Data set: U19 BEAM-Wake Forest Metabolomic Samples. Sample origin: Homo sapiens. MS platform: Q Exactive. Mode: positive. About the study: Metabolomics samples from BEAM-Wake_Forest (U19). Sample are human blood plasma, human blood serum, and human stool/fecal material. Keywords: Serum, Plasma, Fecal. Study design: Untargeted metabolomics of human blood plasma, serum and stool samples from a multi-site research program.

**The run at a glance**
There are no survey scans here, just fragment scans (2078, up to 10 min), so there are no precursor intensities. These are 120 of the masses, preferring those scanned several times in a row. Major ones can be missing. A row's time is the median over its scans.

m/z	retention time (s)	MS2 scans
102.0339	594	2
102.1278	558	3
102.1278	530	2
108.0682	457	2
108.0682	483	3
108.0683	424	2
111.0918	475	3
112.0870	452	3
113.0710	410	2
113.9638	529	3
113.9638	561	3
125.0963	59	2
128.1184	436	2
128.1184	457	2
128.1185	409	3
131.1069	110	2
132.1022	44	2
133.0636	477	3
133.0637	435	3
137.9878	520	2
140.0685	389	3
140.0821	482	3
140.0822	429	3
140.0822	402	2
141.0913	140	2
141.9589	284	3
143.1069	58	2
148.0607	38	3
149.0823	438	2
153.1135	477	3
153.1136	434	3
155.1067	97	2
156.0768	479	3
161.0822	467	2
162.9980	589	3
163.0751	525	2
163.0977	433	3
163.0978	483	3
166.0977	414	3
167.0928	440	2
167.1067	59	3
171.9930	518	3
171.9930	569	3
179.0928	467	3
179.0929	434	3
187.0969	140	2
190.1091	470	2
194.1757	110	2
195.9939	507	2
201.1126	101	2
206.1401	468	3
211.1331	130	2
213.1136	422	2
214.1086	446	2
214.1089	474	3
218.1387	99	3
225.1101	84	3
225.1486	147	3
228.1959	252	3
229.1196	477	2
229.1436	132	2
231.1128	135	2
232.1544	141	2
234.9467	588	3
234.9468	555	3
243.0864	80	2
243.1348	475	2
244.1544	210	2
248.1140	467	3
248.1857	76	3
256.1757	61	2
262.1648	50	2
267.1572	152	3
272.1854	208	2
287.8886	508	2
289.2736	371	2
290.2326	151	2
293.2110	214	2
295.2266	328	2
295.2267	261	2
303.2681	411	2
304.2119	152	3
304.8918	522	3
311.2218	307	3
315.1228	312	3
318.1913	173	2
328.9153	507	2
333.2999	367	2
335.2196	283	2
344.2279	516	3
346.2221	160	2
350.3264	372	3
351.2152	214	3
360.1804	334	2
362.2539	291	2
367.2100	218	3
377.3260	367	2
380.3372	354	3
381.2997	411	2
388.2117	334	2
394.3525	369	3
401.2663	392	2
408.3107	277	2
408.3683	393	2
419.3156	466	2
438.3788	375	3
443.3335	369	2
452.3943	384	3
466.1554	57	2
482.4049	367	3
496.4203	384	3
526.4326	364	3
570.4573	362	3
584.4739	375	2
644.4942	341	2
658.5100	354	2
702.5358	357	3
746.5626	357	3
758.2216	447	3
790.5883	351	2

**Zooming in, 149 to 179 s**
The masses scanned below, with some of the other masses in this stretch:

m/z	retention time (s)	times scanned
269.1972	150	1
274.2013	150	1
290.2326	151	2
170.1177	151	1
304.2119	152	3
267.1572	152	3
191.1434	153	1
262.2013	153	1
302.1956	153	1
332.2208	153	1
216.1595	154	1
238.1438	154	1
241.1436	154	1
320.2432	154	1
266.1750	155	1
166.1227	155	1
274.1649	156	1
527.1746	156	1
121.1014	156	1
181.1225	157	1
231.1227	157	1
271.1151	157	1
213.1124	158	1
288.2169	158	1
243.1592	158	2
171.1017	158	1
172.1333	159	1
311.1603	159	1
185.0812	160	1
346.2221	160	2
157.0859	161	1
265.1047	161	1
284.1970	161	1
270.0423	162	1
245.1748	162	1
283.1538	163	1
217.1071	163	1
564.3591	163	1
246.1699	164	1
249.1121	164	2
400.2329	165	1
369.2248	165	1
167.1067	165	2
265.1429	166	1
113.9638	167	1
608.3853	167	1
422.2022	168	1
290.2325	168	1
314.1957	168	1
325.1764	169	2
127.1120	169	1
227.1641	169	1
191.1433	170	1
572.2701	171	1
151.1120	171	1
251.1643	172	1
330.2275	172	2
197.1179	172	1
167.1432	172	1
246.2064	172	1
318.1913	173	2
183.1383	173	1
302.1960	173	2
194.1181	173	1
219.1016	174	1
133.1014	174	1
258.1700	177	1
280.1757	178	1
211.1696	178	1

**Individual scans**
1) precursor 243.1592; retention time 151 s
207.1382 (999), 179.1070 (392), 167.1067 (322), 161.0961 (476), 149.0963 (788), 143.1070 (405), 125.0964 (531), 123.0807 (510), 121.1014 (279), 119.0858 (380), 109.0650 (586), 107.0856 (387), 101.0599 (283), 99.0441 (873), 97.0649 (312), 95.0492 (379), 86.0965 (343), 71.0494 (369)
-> Neutral losses: 2 H2O to 207.1382. Small ions: 143.1070 C8H15O2+, 125.0964 C8H13O+, 123.0807 C8H11O+, 121.1014 C9H13+, 109.0650 C7H9O+, 107.0856 C8H11+, 101.0599 C5H9O2+, 99.0441 C5H7O2+, 97.0649 C6H9O+, 95.0492 C6H7O+, 86.0965 C5H12N+, 71.0494 C4H7O+. Often a marker: 86.0965 (leucine or isoleucine immonium); isomers are possible.

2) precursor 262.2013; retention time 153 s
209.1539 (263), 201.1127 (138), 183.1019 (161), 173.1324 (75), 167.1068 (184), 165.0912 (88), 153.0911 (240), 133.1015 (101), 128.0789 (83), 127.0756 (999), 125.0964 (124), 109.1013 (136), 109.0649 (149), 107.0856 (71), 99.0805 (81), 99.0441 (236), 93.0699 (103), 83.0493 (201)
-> Likely formula C13H24O4 ([M+NH4]+, ion C13H28NO4+).
Assigned peaks:
- 209.1539: C13H21O2+
- 173.1324: C13H17+
- 167.1068: C10H15O2+
- 133.1015: C10H13+
- 127.0756: C7H11O2+
- 125.0964: C8H13O+
- 109.1013: C8H13+
- 109.0649: C7H9O+
- 107.0856: C8H11+
- 99.0805: C6H11O+
- 99.0441: C5H7O2+
- 93.0699: C7H9+
- 83.0493: C5H7O+

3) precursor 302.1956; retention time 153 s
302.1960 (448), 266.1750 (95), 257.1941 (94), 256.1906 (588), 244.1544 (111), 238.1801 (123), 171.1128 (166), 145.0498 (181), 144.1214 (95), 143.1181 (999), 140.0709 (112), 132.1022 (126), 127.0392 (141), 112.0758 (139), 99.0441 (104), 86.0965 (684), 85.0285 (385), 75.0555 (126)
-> Tentative composition C15H28NO5+. A better scan would help confirm this.
Assigned peaks:
- 302.1960: precursor
- 266.1750: C15H24NO3+
- 256.1906: C14H26NO3+
- 244.1544: C12H22NO4+
- 238.1801: C14H24NO2+
- 145.0498: C6H9O4+
- 140.0709: C7H10NO2+
- 132.1022: C6H14NO2+
- 127.0392: C6H7O3+
- 112.0758: C6H10NO+
- 99.0441: C5H7O2+
- 86.0965: C5H12N+
- 85.0285: C4H5O2+

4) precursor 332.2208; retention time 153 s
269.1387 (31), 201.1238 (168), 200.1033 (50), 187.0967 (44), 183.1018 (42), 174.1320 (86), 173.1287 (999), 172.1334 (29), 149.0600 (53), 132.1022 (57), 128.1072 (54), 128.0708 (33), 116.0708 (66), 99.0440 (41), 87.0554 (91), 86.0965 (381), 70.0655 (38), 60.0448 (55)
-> Tentative composition C20H30NO3+. The call may need more than this one scan. Some main peaks are unassigned, so the spectrum may be mixed.

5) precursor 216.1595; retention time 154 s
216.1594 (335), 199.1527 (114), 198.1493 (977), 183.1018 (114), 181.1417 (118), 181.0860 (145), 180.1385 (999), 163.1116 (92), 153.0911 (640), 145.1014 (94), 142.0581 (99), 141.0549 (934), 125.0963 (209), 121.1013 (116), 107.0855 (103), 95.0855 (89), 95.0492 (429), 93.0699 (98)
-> Likely formula C11H21NO3 ([M+H]+, ion C11H22NO3+).
Assigned peaks:
- 216.1594: precursor
- 198.1493: C11H20NO2+
- 180.1385: C11H18NO+
- 163.1116: C11H15O+
- 153.0911: C9H13O2+
- 145.1014: C11H13+
- 125.0963: C8H13O+
- 121.1013: C9H13+
- 107.0855: C8H11+
- 95.0855: C7H11+
- 95.0492: C6H7O+
- 93.0699: C7H9+

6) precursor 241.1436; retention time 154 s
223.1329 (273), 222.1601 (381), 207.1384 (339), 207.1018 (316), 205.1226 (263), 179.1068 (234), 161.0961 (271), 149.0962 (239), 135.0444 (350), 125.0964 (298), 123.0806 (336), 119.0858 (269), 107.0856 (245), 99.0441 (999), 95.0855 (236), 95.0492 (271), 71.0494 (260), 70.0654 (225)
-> Neutral losses: H2O to 223.1329, 2 H2O to 205.1226, C6H10O4 to 95.0855. Small ions: 149.0962 C10H13O+, 125.0964 C8H13O+, 123.0806 C8H11O+, 119.0858 C9H11+, 107.0856 C8H11+, 99.0441 C5H7O2+, 95.0855 C7H11+, 95.0492 C6H7O+, 71.0494 C4H7O+, 70.0654 C4H8N+. Often a marker: 70.0654 (proline immonium); isomers are possible.

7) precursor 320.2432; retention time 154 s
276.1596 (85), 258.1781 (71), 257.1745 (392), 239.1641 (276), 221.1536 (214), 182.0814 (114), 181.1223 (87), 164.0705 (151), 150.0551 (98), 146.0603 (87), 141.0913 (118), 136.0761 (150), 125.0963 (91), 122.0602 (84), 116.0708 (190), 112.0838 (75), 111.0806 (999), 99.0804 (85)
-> Likely formula C16H30O5 ([M+NH4]+, ion C16H34NO5+).
Assigned peaks:
- 257.1745: C14H25O4+
- 239.1641: C14H23O3+
- 221.1536: C14H21O2+
- 141.0913: C8H13O2+
- 125.0963: C8H13O+
- 111.0806: C7H11O+
- 99.0804: C6H11O+

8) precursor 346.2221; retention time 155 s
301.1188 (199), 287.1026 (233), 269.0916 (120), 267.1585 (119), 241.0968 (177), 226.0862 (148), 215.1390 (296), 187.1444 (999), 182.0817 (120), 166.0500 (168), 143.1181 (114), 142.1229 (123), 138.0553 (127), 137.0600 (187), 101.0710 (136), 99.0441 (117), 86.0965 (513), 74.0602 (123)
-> Tentative composition C17H32NO6+. A better scan would help confirm this. Some main peaks are unassigned, so the spectrum may be mixed.

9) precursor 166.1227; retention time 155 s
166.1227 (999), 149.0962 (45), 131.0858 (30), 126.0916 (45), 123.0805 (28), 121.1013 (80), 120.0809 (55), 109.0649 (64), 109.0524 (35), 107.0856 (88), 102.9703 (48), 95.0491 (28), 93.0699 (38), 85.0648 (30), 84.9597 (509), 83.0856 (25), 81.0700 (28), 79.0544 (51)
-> Composition C10H16NO+; not identified further.

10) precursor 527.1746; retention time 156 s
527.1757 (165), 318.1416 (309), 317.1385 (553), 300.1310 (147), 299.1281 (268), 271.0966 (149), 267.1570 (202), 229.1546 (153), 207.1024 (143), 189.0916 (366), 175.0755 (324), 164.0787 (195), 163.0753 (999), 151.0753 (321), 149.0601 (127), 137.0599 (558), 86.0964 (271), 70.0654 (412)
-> Small ions: 137.0599 C8H9O2+, 86.0964 C5H12N+, 70.0654 C4H8N+. Often a marker: 86.0964 (leucine or isoleucine immonium), 70.0654 (proline immonium); isomers are possible.

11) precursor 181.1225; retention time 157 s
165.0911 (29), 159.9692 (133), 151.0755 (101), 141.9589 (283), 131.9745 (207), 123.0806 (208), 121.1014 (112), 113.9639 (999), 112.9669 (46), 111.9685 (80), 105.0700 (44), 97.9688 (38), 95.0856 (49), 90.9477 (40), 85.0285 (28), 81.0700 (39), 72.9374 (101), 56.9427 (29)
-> Likely formula C11H16O2 ([M+H]+, ion C11H17O2+). Some main peaks are unassigned, so the spectrum may be mixed.

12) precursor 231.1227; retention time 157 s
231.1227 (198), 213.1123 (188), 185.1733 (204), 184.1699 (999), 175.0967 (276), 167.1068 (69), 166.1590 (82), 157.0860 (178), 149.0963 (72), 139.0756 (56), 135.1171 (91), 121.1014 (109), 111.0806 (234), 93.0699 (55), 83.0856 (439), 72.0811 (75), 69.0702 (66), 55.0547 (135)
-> Likely formula C11H18O5 ([M+H]+, ion C11H19O5+).
Candidates for C11H18O5 [M+H]+, with the chance of each:
- 8-(oxiran-2-ylmethoxy)-8-oxooctanoic acid, O=C(O)CCCCCCC(=O)OCC1CO1, p=0.23
- other, p=0.77
Assigned peaks:
- 231.1227: precursor
- 213.1123: C11H17O4+
- 175.0967: C8H15O4+
- 167.1068: C10H15O2+
- 157.0860: C8H13O3+
- 149.0963: C10H13O+
- 139.0756: C8H11O2+
- 135.1171: C10H15+
- 121.1014: C9H13+
- 111.0806: C7H11O+
- 93.0699: C7H9+
- 83.0856: C6H11+
- 69.0702: C5H9+
- 55.0547: C4H7+

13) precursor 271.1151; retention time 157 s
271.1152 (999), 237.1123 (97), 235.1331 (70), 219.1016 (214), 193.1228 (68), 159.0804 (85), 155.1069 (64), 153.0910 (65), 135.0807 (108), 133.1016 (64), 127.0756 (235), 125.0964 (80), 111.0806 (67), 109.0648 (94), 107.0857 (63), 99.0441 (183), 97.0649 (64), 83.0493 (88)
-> Tentative composition C11H20NaO6+. A better scan would help confirm this.
Assigned peaks:
- 271.1152: precursor
- 155.1069: C9H15O2+
- 153.0910: C9H13O2+
- 135.0807: C9H11O+
- 133.1016: C10H13+
- 127.0756: C7H11O2+
- 125.0964: C8H13O+
- 111.0806: C7H11O+
- 109.0648: C7H9O+
- 107.0857: C8H11+
- 99.0441: C5H7O2+
- 97.0649: C6H9O+
- 83.0493: C5H7O+

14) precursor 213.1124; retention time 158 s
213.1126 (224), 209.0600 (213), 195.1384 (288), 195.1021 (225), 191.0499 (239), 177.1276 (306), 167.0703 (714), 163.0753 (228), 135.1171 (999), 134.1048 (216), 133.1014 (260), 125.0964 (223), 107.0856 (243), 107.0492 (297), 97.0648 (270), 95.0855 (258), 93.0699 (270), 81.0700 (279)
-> Appears at about the same time as scan 12, and together they fit one molecule, C11H18O5, as [M+H]+ there and [M+H-H2O]+ here. The ion is then C11H17O4+.
Candidates for C11H16O4 [M+H]+, with the chance of each:
- 4-(3-hydroxypropyl)-2,6-dimethoxyphenol, COc1cc(CCCO)cc(OC)c1O, p=0.14
- other, p=0.86
Assigned peaks:
- 213.1126: precursor
- 195.1021: C11H15O3+
- 167.0703: C9H11O3+
- 163.0753: C10H11O2+
- 135.1171: C10H15+
- 133.1014: C10H13+
- 125.0964: C8H13O+
- 107.0856: C8H11+
- 107.0492: C7H7O+
- 97.0648: C6H9O+
- 95.0855: C7H11+
- 93.0699: C7H9+
- 81.0700: C6H9+

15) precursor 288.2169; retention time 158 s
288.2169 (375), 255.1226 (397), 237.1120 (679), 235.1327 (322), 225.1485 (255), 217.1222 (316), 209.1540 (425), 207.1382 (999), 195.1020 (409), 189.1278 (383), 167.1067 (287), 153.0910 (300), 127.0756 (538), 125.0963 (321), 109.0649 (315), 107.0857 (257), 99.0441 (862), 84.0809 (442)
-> Tentative composition C15H30NO4+. A better scan would help confirm this.
Assigned peaks:
- 288.2169: precursor
- 225.1485: C13H21O3+
- 209.1540: C13H21O2+
- 207.1382: C13H19O2+
- 189.1278: C13H17O+
- 153.0910: C9H13O2+
- 127.0756: C7H11O2+
- 125.0963: C8H13O+
- 109.0649: C7H9O+
- 107.0857: C8H11+
- 99.0441: C5H7O2+

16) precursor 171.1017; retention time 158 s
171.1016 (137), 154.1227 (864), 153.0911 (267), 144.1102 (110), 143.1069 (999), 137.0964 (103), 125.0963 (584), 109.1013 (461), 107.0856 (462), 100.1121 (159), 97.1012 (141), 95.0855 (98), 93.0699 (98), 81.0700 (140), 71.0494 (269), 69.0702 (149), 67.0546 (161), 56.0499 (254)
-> Likely formula C9H14O3 ([M+H]+, ion C9H15O3+).
Assigned peaks:
- 171.1016: precursor
- 153.0911: C9H13O2+
- 143.1069: C8H15O2+
- 125.0963: C8H13O+
- 109.1013: C8H13+
- 107.0856: C8H11+
- 97.1012: C7H13+
- 95.0855: C7H11+
- 93.0699: C7H9+
- 81.0700: C6H9+
- 71.0494: C4H7O+
- 69.0702: C5H9+
- 67.0546: C5H7+

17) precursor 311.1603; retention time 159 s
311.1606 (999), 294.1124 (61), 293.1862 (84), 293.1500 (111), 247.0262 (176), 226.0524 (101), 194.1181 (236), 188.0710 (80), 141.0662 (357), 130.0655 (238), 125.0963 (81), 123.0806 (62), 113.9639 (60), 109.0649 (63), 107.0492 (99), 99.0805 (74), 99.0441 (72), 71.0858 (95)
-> Tentative composition C15H23N2O5+. The call may need more than this one scan.
Assigned peaks:
- 311.1606: precursor
- 293.1500: C15H21N2O4+
- 194.1181: C11H16NO2+
- 141.0662: C6H9N2O2+
- 130.0655: C9H8N+
- 125.0963: C8H13O+
- 123.0806: C8H11O+
- 109.0649: C7H9O+
- 107.0492: C7H7O+
- 99.0805: C6H11O+
- 99.0441: C5H7O2+
- 71.0858: C5H11+

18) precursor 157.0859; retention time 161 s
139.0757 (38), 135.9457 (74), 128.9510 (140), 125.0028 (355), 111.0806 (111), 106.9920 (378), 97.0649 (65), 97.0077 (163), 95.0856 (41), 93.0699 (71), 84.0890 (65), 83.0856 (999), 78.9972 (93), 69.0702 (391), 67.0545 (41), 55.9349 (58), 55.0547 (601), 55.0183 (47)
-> Likely formula C8H12O3 ([M+H]+, ion C8H13O3+).
Candidates, with the chance of each:
- Suberic acid, O=C(O)CCCCCCC(=O)O as [M+H-H2O]+, p=0.19
- 4,4-dimethyloxepane-2,7-dione, CC1(C)CCC(=O)OC(=O)C1 as [M+H]+, p=0.06
- 3-ethyl-3-methyloxane-2,6-dione, CCC1(C)CCC(=O)OC1=O as [M+H]+, p=0.05
- 3,3-dimethyloxepane-2,7-dione, CC1(C)CCCC(=O)OC1=O as [M+H]+, p=0.04
- oxonane-2,9-dione, O=C1CCCCCCC(=O)O1 as [M+H]+, p=0.04
- other, p=0.62
Assigned peaks:
- 111.0806: C7H11O+
- 97.0649: C6H9O+
- 95.0856: C7H11+
- 93.0699: C7H9+
- 83.0856: C6H11+
- 69.0702: C5H9+
- 67.0545: C5H7+
- 55.0547: C4H7+
- 55.0183: C3H3O+

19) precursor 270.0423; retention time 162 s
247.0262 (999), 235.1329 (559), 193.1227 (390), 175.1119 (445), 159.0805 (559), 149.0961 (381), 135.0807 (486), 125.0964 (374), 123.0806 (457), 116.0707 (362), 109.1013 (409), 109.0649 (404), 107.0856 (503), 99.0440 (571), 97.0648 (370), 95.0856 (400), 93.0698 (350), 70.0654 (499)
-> Small ions: 135.0807 C9H11O+, 123.0806 C8H11O+, 116.0707 C5H10NO2+, 109.0649 C7H9O+, 107.0856 C8H11+, 99.0440 C5H7O2+, 97.0648 C6H9O+, 95.0856 C7H11+, 93.0698 C7H9+, 70.0654 C4H8N+. Often a marker: 70.0654 (proline immonium); isomers are possible.

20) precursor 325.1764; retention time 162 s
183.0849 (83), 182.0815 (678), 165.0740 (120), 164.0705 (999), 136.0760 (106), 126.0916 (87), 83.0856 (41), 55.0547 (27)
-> Tentative composition C16H25N2O5+. The call may need more than this one scan.
Assigned peaks:
- 182.0815: C9H12NO3+
- 164.0705: C9H10NO2+
- 136.0760: C8H10NO+
- 126.0916: C7H12NO+
- 83.0856: C6H11+

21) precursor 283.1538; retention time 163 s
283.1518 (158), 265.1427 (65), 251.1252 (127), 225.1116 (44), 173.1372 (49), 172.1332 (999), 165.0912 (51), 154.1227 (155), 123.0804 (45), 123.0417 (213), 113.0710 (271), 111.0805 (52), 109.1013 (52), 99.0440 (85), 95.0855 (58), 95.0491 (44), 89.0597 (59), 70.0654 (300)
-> Small ions: 172.1332 C9H18NO2+, 154.1227 C9H16NO+, 113.0710 C5H9N2O+, 111.0805 C7H11O+, 109.1013 C8H13+, 99.0440 C5H7O2+, 95.0855 C7H11+, 89.0597 C4H9O2+, 70.0654 C4H8N+. Often a marker: 70.0654 (proline immonium); isomers are possible.

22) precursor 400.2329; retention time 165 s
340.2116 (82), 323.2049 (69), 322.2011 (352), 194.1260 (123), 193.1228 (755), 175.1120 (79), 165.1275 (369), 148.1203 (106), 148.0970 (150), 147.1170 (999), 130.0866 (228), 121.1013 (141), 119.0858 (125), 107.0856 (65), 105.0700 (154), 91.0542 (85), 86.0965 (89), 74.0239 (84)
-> Likely formula C20H33NO7 ([M+H]+, ion C20H34NO7+).
Assigned peaks:
- 340.2116: C18H30NO5+
- 322.2011: C18H28NO4+
- 193.1228: C12H17O2+
- 175.1120: C12H15O+
- 165.1275: C11H17O+
- 148.0970: C6H14NO3+
- 147.1170: C11H15+
- 130.0866: C6H12NO2+
- 121.1013: C9H13+
- 119.0858: C9H11+
- 107.0856: C8H11+
- 105.0700: C8H9+
- 91.0542: C7H7+
- 86.0965: C5H12N+
- 74.0239: C2H4NO2+

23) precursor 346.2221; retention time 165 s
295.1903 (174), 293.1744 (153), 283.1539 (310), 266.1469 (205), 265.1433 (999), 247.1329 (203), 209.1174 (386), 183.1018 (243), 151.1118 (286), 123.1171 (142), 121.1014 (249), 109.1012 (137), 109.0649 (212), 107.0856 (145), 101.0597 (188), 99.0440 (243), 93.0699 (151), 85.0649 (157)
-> Likely formula C17H28O6 ([M+NH4]+, ion C17H32NO6+).
Assigned peaks:
- 293.1744: C17H25O4+
- 283.1539: C15H23O5+
- 265.1433: C15H21O4+
- 247.1329: C15H19O3+
- 183.1018: C10H15O3+
- 151.1118: C10H15O+
- 123.1171: C9H15+
- 121.1014: C9H13+
- 109.1012: C8H13+
- 109.0649: C7H9O+
- 107.0856: C8H11+
- 101.0597: C5H9O2+
- 99.0440: C5H7O2+
- 93.0699: C7H9+
- 85.0649: C5H9O+

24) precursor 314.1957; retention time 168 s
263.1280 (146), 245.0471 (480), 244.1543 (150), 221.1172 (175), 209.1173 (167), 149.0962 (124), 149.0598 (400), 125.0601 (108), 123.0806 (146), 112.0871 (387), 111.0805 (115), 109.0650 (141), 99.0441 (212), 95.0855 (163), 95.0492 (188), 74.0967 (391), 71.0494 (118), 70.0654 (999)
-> Tentative composition C16H28NO5+. A better scan would help confirm this.
Assigned peaks:
- 244.1543: C12H22NO4+
- 221.1172: C13H17O3+
- 209.1173: C12H17O3+
- 149.0962: C10H13O+
- 149.0598: C9H9O2+
- 125.0601: C7H9O2+
- 123.0806: C8H11O+
- 111.0805: C7H11O+
- 109.0650: C7H9O+
- 99.0441: C5H7O2+
- 95.0855: C7H11+
- 95.0492: C6H7O+
- 71.0494: C4H7O+

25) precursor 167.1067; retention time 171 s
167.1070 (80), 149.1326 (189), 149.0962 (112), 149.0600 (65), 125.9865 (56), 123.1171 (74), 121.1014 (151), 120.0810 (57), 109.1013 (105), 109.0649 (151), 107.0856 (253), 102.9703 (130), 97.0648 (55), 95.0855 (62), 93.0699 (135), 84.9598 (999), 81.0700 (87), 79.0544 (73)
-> Likely formula C10H14O2 ([M+H]+, ion C10H15O2+).

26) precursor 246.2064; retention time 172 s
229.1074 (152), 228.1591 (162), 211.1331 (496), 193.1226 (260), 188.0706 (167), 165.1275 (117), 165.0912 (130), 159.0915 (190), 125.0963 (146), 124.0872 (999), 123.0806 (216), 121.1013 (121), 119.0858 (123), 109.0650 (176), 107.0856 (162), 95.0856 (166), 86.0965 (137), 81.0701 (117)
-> Tentative composition C13H28NO3+. The call may need more than this one scan.

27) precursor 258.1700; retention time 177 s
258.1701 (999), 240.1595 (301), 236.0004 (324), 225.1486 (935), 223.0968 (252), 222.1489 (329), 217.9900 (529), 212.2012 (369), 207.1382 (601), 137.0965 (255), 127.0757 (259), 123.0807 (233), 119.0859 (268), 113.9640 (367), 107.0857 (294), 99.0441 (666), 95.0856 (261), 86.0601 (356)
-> Tentative composition C13H24NO4+.
Assigned peaks:
- 258.1701: precursor
- 240.1595: C13H22NO3+
- 222.1489: C13H20NO2+
- 137.0965: C9H13O+
- 127.0757: C7H11O2+
- 123.0807: C8H11O+
- 119.0859: C9H11+
- 107.0857: C8H11+
- 99.0441: C5H7O2+
- 95.0856: C7H11+
- 86.0601: C4H8NO+

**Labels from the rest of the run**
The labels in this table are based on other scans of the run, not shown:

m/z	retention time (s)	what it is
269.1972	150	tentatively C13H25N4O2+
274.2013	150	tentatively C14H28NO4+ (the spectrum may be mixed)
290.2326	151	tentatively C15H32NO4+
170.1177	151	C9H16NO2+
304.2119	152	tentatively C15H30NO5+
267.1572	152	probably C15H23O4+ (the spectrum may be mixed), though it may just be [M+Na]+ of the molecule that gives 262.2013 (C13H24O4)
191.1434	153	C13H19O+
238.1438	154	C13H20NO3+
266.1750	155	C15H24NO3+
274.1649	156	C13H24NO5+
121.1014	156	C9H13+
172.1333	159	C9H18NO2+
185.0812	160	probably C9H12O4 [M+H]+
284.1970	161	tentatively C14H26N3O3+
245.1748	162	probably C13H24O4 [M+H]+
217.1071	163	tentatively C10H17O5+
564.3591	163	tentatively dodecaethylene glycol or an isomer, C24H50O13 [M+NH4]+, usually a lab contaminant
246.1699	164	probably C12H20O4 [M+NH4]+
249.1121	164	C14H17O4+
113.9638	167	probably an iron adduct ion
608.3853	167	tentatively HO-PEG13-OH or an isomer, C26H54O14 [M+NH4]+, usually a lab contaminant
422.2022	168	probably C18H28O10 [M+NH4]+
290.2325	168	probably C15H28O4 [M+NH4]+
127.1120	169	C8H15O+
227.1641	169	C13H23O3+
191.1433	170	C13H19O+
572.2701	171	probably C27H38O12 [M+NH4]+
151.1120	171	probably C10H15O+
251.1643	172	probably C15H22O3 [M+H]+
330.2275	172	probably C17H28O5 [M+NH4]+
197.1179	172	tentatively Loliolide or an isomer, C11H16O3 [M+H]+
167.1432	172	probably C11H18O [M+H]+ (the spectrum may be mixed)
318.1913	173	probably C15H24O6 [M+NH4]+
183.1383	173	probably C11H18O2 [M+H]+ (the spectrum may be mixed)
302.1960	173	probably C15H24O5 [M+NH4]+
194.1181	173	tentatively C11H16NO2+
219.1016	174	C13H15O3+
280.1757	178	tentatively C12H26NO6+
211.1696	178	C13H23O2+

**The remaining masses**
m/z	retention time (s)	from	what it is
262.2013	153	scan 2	probably C13H24O4 [M+NH4]+
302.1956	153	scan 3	tentatively C15H28NO5+
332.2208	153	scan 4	tentatively C20H30NO3+ (the spectrum may be mixed)
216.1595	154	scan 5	probably C11H21NO3 [M+H]+
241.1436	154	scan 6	no label
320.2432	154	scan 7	probably C16H30O5 [M+NH4]+
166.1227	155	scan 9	probably C10H16NO+
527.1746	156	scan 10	no label
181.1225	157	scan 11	probably C11H16O2 [M+H]+ (the spectrum may be mixed)
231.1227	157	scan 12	probably C11H18O5 [M+H]+
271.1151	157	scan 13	tentatively C11H20NaO6+
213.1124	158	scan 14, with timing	probably [M+H-H2O]+ of the molecule that gives 231.1227 (C11H18O5)
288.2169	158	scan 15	tentatively C15H30NO4+
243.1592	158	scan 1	no label
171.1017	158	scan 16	probably C9H14O3 [M+H]+
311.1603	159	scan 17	tentatively C15H23N2O5+
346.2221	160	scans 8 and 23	probably C17H28O6 [M+NH4]+
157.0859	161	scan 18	probably C8H12O3 [M+H]+
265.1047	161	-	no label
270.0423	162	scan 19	no label
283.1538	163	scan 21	no label
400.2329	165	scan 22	probably C20H33NO7 [M+H]+
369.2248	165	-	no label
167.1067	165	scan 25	probably C10H14O2 [M+H]+
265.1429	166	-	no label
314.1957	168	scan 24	tentatively C16H28NO5+
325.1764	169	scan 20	tentatively C16H25N2O5+
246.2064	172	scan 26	tentatively C13H28NO3+
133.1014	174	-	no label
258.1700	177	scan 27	tentatively C13H24NO4+

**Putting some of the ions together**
- At 157 s, 2 masses probably come from one molecule, C11H18O5: 231.1227 [M+H]+ and 213.1124 [M+H-H2O]+.